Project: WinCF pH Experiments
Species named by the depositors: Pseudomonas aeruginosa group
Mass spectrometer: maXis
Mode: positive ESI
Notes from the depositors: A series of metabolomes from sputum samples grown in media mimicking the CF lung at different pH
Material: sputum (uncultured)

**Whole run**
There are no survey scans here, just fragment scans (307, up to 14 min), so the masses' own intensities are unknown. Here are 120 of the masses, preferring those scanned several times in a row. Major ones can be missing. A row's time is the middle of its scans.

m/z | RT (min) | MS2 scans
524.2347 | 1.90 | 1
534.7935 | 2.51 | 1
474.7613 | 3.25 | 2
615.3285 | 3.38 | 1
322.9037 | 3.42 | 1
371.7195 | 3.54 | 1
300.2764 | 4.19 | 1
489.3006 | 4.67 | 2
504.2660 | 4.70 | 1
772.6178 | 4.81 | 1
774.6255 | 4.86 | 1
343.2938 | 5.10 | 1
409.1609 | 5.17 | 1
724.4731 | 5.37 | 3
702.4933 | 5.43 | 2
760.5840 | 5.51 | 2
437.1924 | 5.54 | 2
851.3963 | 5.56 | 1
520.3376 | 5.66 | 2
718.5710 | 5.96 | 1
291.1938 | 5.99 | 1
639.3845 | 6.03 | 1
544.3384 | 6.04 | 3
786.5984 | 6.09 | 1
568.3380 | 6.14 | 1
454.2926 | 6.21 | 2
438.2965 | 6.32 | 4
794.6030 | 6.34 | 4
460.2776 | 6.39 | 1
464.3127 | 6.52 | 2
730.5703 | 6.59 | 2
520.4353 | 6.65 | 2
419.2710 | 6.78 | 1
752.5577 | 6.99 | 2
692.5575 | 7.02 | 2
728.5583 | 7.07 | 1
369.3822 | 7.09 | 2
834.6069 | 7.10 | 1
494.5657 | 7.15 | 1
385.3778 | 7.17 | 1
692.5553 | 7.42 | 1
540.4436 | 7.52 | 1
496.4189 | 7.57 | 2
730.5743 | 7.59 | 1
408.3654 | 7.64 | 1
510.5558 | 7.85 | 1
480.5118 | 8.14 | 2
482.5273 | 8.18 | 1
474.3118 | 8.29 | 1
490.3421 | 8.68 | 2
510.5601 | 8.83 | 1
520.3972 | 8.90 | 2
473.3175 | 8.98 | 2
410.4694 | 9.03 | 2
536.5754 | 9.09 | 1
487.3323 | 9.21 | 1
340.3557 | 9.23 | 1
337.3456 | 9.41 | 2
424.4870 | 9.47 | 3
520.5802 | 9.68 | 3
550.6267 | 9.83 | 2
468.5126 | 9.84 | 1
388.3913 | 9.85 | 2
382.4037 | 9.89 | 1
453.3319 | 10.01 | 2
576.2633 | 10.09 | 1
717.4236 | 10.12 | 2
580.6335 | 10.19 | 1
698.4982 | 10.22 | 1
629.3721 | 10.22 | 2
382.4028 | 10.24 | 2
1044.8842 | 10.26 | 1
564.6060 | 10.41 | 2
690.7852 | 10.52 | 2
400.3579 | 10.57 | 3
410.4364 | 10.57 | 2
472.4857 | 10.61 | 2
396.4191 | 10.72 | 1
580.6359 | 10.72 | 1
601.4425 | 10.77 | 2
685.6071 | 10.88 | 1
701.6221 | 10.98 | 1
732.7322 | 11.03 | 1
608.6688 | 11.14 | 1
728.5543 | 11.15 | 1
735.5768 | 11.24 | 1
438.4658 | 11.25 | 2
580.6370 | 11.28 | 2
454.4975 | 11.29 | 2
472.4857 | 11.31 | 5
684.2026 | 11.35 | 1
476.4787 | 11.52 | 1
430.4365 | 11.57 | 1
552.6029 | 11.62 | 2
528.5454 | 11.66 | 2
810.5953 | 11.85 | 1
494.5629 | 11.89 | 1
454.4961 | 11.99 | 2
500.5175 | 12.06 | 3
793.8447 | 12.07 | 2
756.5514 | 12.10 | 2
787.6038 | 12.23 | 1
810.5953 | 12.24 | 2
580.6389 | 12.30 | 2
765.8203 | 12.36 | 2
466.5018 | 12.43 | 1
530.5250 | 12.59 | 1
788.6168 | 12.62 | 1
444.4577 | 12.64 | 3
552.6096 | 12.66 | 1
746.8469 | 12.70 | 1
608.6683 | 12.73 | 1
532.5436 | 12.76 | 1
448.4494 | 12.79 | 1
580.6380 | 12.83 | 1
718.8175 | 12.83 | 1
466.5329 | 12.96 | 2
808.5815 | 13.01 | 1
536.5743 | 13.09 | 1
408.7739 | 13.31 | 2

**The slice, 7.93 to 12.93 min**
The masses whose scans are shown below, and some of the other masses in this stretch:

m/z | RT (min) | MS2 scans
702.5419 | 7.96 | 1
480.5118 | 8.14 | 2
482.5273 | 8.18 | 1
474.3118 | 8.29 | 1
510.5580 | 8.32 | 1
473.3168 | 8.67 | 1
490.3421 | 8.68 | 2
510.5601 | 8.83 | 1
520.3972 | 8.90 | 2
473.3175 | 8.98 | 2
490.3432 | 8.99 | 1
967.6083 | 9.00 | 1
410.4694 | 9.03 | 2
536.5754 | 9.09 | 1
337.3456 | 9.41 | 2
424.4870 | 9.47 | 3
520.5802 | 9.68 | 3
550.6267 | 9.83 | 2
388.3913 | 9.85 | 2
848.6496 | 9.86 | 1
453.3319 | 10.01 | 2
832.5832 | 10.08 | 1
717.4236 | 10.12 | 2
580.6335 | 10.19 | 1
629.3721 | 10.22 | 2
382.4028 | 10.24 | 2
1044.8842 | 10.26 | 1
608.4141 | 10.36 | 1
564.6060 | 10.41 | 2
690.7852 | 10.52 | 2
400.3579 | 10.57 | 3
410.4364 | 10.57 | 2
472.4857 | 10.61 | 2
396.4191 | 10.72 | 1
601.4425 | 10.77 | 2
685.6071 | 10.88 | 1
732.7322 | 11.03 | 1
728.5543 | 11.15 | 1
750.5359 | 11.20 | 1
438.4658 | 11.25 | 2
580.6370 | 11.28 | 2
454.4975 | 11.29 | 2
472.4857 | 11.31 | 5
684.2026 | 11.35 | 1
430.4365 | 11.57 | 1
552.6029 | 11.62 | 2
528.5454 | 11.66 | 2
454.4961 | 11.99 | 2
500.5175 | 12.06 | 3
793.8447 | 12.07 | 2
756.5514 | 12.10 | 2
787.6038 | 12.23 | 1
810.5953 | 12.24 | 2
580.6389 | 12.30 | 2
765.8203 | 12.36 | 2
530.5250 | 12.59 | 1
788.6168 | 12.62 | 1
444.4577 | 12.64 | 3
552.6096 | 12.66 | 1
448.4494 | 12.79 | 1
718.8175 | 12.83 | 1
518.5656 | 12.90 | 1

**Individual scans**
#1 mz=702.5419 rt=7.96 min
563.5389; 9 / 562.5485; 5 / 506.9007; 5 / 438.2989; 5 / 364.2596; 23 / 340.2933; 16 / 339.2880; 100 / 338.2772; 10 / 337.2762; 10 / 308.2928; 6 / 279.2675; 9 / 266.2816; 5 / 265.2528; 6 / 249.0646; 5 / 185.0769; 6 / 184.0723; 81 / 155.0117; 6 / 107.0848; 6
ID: Composition C39H77NO7P+; not identified further. Confidence 1.00. Class: Glycerophospholipids.
Peak assignments:
m/z 107.0848 C8H11+
m/z 184.0723 C5H15NO4P+
m/z 265.2528 C18H33O+
m/z 279.2675 C19H35O+
m/z 308.2928 C20H38NO+
m/z 339.2880 C21H39O3+
m/z 364.2596 C18H39NO4P+
m/z 438.2989 C21H45NO6P+
m/z 563.5389 C37H71O3+

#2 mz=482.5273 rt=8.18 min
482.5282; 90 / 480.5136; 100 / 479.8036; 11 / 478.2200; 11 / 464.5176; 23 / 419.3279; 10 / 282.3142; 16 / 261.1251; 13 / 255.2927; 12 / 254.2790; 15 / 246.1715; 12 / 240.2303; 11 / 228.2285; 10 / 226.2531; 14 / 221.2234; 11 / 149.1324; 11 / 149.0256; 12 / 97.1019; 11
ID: Neutral losses: H2O to 464.5176. Candidate ion formulas, none certain: C32H68NO+, score 0.72. The first would be C32H67NO as [M+H]+. If C32H68NO+: fragments: 464.5176 C32H66N+, 282.3142 C19H40N+, 226.2531 C15H32N+, 97.1019 C7H13+. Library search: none.

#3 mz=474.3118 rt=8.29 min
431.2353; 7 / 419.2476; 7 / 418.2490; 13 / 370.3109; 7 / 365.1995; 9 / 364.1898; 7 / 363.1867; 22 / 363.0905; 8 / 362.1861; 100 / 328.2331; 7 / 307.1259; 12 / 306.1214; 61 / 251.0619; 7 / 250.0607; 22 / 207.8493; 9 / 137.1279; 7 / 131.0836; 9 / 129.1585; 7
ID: Tentative composition C30H40N3O2+. Confidence 0.58.
Peak assignments:
m/z 250.0607 C14H8N3O2+
m/z 306.1214 C18H16N3O2+
m/z 362.1861 C22H24N3O2+
m/z 418.2490 C26H32N3O2+ (loss of C4H8)

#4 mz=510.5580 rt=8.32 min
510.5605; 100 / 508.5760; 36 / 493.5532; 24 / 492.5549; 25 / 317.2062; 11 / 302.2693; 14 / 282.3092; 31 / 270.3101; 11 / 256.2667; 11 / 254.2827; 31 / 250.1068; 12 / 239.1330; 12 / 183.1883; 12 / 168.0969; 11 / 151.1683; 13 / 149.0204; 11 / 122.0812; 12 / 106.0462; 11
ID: Tentative composition C34H72NO+. A better scan would help confirm this. Much of the strong signal is not assigned to this ion.

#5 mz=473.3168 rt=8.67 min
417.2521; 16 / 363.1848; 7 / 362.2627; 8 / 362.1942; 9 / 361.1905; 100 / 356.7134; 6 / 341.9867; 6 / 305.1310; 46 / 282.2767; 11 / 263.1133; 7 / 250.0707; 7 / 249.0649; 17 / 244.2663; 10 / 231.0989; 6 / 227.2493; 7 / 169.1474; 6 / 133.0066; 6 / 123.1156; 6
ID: Ion C29H46O3P+, likely [M+H]+ of C29H45O3P; structure open. Confidence 0.81. Class: Benzene and substituted derivatives. A better scan would help confirm this.
Peak assignments:
m/z 123.1156 C9H15+
m/z 305.1310 C17H22O3P+
m/z 361.1905 C21H30O3P+
m/z 417.2521 C25H38O3P+ (loss of C4H8)
Ranked candidates for C29H45O3P [M+H]+:
bis(2,4-ditert-butylphenyl) methyl phosphite, COP(Oc1ccc(C(C)(C)C)cc1C(C)(C)C)Oc1ccc(C(C)(C)C)cc1C(C)(C)C, p=0.24
CC(C)(C)c1ccc(OP(C)(=O)Oc2ccc(C(C)(C)C)cc2C(C)(C)C)c(C(C)(C)C)c1, p=0.07
Cc1cc(C(C)(C)C)c(OP(O)Oc2ccc(C(C)(C)C)cc2C(C)(C)C)c(C(C)(C)C)c1, p=0.03
something else, p=0.66

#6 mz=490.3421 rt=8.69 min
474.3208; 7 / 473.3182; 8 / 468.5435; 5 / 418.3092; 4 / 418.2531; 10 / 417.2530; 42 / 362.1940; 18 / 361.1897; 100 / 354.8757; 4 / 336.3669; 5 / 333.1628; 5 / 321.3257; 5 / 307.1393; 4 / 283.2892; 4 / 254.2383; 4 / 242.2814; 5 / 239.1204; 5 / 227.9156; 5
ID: Elutes with scan 5, and the two masses fit one molecule, C29H45O3P, as [M+H]+ there and [M+NH4]+ here. Without that clue: Candidate ion formulas, none certain: C31H44N3O2+, score 0.45. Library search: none.

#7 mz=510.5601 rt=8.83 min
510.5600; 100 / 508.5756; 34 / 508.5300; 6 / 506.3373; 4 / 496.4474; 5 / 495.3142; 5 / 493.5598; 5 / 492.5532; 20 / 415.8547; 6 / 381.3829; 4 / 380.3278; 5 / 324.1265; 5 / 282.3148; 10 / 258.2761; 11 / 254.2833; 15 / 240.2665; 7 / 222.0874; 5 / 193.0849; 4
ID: Tentative composition C34H72NO+.

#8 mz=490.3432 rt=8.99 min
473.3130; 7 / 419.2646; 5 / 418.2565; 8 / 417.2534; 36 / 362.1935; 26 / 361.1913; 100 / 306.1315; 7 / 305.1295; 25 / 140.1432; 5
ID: Composition C31H44N3O2+; not identified further. A better scan would help confirm this. Confidence 0.93.
Peak assignments:
m/z 140.1432 C9H18N+
m/z 305.1295 C19H17N2O2+
m/z 361.1913 C23H25N2O2+
m/z 417.2534 C27H33N2O2+ (loss of C4H11N)
m/z 473.3130 C31H41N2O2+ (loss of NH3)

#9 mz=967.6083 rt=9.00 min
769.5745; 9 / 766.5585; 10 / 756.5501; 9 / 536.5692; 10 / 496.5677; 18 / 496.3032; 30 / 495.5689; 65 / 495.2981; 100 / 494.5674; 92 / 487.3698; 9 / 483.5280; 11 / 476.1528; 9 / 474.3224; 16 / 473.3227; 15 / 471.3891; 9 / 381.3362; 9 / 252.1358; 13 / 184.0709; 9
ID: Composition C58H90NaO6P2+; not identified further. Another ion of the same compound would help confirm this. Much of the strong signal is not assigned to this ion.

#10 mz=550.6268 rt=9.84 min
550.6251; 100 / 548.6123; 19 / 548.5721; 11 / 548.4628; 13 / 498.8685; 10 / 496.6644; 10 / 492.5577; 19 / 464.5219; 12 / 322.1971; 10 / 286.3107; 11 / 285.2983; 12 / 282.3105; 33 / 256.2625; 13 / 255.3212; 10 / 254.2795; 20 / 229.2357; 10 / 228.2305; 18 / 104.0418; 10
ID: Tentative composition C38H80N+. A better scan would help confirm this. Much of the strong signal is not assigned to this ion.

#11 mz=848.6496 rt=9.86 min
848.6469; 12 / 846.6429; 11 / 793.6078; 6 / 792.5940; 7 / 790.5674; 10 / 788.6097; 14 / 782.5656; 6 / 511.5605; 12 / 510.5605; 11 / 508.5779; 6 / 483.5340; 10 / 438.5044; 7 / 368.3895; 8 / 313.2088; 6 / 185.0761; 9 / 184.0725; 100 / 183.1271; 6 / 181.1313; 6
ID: Level 3: PC O-42:6 | C50H90NO7P | [M+H]+.
Peak assignments:
m/z 184.0725 C5H15NO4P+
m/z 368.3895 C24H50NO+
m/z 438.5044 C30H64N+
m/z 508.5779 C35H74N+
m/z 510.5605 C34H72NO+
m/z 788.6097 C48H85O6P+•
m/z 792.5940 C46H83NO7P+ (loss of C4H8)
m/z 793.6078 C47H86O7P+ (loss of C3H5N)

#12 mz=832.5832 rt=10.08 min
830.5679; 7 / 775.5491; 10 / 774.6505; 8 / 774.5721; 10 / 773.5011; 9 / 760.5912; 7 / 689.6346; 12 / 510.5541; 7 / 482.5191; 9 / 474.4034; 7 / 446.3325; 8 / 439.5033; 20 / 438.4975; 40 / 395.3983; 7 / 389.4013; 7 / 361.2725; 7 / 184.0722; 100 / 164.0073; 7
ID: Fragments are those of a phosphatidylcholine. Mass fits PC 40:7, C48H82NO8P, as [M+H]+. Only the total of carbons and double bonds is known.
Peak assignments:
m/z 184.0722 C5H15NO4P+
m/z 361.2725 C23H37O3+
m/z 474.4034 C27H57NO3P+
m/z 775.5491 C45H78NO7P+•

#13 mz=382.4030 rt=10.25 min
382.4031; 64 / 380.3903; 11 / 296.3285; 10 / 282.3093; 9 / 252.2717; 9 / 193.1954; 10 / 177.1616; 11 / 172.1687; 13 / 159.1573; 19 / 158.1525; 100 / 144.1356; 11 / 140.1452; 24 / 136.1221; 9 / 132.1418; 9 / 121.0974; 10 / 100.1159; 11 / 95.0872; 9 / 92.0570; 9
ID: Tentative composition C25H52NO+. A better scan would help confirm this.

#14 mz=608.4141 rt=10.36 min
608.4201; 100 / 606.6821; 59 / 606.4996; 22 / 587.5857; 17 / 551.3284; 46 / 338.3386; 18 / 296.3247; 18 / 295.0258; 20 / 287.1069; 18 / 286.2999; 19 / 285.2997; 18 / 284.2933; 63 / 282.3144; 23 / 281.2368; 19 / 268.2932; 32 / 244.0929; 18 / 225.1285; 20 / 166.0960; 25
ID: No formula scored well. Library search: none.

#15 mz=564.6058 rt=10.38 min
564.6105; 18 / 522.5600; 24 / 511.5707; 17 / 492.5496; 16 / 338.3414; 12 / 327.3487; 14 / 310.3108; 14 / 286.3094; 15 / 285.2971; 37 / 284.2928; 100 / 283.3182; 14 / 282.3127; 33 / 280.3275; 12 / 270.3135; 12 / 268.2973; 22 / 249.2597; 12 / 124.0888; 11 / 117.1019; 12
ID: Neutral losses: C3H6 to 522.5600. By mass alone: 117.1019 C5H13N2O+. No formula scored well. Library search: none.

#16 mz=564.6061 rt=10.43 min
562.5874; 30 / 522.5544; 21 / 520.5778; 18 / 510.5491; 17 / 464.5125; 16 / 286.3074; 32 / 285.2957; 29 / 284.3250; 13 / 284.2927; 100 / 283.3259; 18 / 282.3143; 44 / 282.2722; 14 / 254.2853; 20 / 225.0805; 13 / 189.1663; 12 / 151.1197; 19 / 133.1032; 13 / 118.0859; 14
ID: Tentative composition C38H78NO+. Much of the strong signal is not assigned to this ion.

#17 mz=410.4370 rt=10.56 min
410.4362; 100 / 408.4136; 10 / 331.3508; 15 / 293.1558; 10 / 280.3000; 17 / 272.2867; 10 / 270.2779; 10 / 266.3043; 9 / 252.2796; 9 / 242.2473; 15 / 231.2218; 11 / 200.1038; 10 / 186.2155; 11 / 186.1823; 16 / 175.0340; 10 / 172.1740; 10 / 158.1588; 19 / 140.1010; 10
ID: Tentative composition C27H56NO+. A better scan would help confirm this.

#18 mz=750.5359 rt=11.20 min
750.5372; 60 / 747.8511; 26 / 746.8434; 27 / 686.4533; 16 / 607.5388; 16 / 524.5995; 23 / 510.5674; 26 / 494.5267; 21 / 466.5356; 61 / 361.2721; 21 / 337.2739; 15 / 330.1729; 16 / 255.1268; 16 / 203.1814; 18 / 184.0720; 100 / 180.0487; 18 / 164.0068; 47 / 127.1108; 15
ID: No formula scored well. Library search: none.

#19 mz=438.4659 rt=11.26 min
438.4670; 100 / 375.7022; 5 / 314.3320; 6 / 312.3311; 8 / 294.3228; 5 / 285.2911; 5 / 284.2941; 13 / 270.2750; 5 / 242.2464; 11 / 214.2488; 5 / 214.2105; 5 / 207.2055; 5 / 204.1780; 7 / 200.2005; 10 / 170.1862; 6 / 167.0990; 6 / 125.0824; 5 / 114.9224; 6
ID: Tentative composition C29H60NO+.

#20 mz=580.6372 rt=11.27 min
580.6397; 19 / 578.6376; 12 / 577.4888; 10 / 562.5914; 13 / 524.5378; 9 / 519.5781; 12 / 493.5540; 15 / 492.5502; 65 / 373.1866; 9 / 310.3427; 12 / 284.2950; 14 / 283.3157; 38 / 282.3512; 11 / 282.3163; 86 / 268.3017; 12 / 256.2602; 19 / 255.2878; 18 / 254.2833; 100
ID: Tentative composition C39H82NO+. A better scan would help confirm this. Confidence 0.87.
Peak assignments:
m/z 254.2833 C17H36N+
m/z 282.3163 C19H40N+
m/z 284.2950 C18H38NO+
m/z 492.5502 C34H70N+ (loss of C5H12O)
m/z 580.6397 C39H82NO+ (precursor)
Ranked candidates for C39H81NO [M+H]+:
N-hexadecyl-N-pentoxyoctadecan-1-amine, CCCCCCCCCCCCCCCCCCN(CCCCCCCCCCCCCCCC)OCCCCC, p=0.07
N-octadecyl-N-propoxyoctadecan-1-amine, CCCCCCCCCCCCCCCCCCN(CCCCCCCCCCCCCCCCCC)OCCC, p=0.03
something else, p=0.90

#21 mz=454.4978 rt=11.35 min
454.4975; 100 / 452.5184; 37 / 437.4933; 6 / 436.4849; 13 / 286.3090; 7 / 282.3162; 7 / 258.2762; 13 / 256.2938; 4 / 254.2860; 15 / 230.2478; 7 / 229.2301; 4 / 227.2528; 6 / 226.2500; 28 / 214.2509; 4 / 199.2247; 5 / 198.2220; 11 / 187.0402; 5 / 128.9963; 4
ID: Composition C30H64NO+; not identified further. A better scan would help confirm this.

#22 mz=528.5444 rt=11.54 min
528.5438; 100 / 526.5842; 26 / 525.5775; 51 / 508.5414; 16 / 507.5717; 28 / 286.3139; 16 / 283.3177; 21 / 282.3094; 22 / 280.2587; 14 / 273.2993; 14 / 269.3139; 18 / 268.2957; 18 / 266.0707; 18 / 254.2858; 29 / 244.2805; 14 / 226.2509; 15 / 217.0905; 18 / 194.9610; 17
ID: No formula scored well. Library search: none.

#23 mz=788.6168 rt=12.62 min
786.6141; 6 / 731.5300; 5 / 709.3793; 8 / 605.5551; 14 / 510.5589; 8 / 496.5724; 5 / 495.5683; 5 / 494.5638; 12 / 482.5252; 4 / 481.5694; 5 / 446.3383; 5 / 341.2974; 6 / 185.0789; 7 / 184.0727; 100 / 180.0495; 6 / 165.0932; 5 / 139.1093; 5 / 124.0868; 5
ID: [M+H]+ of PC 36:1, C44H86NO8P (rule-based lipid annotation).
Peak assignments:
m/z 184.0727 C5H15NO4P+
m/z 446.3383 C24H49NO4P+
m/z 494.5638 C34H72N+
m/z 510.5589 C34H72NO+
m/z 605.5551 C42H71NO+•

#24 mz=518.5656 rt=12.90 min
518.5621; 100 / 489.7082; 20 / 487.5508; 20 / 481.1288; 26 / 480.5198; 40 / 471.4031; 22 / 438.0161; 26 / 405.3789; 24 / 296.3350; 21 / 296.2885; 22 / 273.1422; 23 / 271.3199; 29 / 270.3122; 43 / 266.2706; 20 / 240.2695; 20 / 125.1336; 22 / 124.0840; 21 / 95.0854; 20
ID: Tentative composition C36H72N+. Much of the strong signal is not assigned to this ion.

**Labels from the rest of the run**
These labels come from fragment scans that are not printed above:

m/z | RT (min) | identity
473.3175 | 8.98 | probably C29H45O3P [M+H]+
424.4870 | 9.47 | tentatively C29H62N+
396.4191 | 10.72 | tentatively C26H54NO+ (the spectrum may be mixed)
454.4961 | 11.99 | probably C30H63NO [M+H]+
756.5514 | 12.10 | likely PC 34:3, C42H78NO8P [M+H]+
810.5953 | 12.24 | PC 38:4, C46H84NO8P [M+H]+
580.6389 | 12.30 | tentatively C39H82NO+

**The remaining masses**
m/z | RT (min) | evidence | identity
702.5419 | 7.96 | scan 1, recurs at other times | C39H77NO7P+ (perhaps background, or a peak's tail)
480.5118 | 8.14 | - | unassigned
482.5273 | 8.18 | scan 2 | unassigned
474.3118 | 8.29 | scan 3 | tentatively C30H40N3O2+
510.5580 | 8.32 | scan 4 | tentatively C34H72NO+ (the spectrum may be mixed)
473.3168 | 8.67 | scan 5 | probably C29H45O3P [M+H]+
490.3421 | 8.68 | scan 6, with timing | probably [M+NH4]+ of the molecule that gives 473.3168 (C29H45O3P)
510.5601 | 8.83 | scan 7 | tentatively C34H72NO+
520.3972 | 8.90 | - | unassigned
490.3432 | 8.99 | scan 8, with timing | probably C31H44N3O2+, though it may just be [M+NH4]+ of the molecule that gives 473.3175 (C29H45O3P)
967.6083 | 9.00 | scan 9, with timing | probably [2M+Na]+ of the molecule that gives 473.3175 (C29H45O3P)
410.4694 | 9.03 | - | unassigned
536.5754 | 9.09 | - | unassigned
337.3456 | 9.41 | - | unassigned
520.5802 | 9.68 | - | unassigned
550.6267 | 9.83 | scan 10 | tentatively C38H80N+ (the spectrum may be mixed)
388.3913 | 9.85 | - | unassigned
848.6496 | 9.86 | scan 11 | PC O-42:6, C50H90NO7P [M+H]+
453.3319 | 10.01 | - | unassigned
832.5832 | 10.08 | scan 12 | PC 40:7, C48H82NO8P [M+H]+
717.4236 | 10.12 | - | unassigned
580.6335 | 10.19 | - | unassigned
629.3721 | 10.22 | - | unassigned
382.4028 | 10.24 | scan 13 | tentatively C25H52NO+
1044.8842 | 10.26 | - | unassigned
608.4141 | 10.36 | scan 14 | unassigned
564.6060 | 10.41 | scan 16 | tentatively C38H78NO+ (the spectrum may be mixed)
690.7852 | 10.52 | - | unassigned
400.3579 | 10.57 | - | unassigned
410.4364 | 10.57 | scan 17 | tentatively C27H56NO+
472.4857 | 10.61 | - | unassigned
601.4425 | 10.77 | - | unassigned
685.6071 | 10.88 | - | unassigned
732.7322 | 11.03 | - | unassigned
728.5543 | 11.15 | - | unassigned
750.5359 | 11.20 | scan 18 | unassigned
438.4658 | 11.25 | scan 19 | tentatively C29H60NO+
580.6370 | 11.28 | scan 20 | tentatively C39H82NO+
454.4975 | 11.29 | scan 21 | probably C30H64NO+
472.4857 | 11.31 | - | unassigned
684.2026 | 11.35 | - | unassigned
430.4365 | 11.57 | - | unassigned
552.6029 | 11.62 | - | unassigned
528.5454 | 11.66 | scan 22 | unassigned
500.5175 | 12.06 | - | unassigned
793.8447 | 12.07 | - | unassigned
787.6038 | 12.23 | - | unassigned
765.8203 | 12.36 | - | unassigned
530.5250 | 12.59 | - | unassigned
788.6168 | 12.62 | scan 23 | PC 36:1, C44H86NO8P [M+H]+
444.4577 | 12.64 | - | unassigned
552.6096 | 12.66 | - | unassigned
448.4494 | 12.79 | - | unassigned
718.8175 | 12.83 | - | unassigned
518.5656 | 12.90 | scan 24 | tentatively C36H72N+ (the spectrum may be mixed)

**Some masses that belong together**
- At 8.67 min, 2 masses probably come from one molecule, C29H45O3P: 473.3168 [M+H]+ and 490.3421 [M+NH4]+.
- At 8.98 min, 2 masses probably come from one molecule, C29H45O3P: 473.3175 [M+H]+ and 967.6083 [2M+Na]+.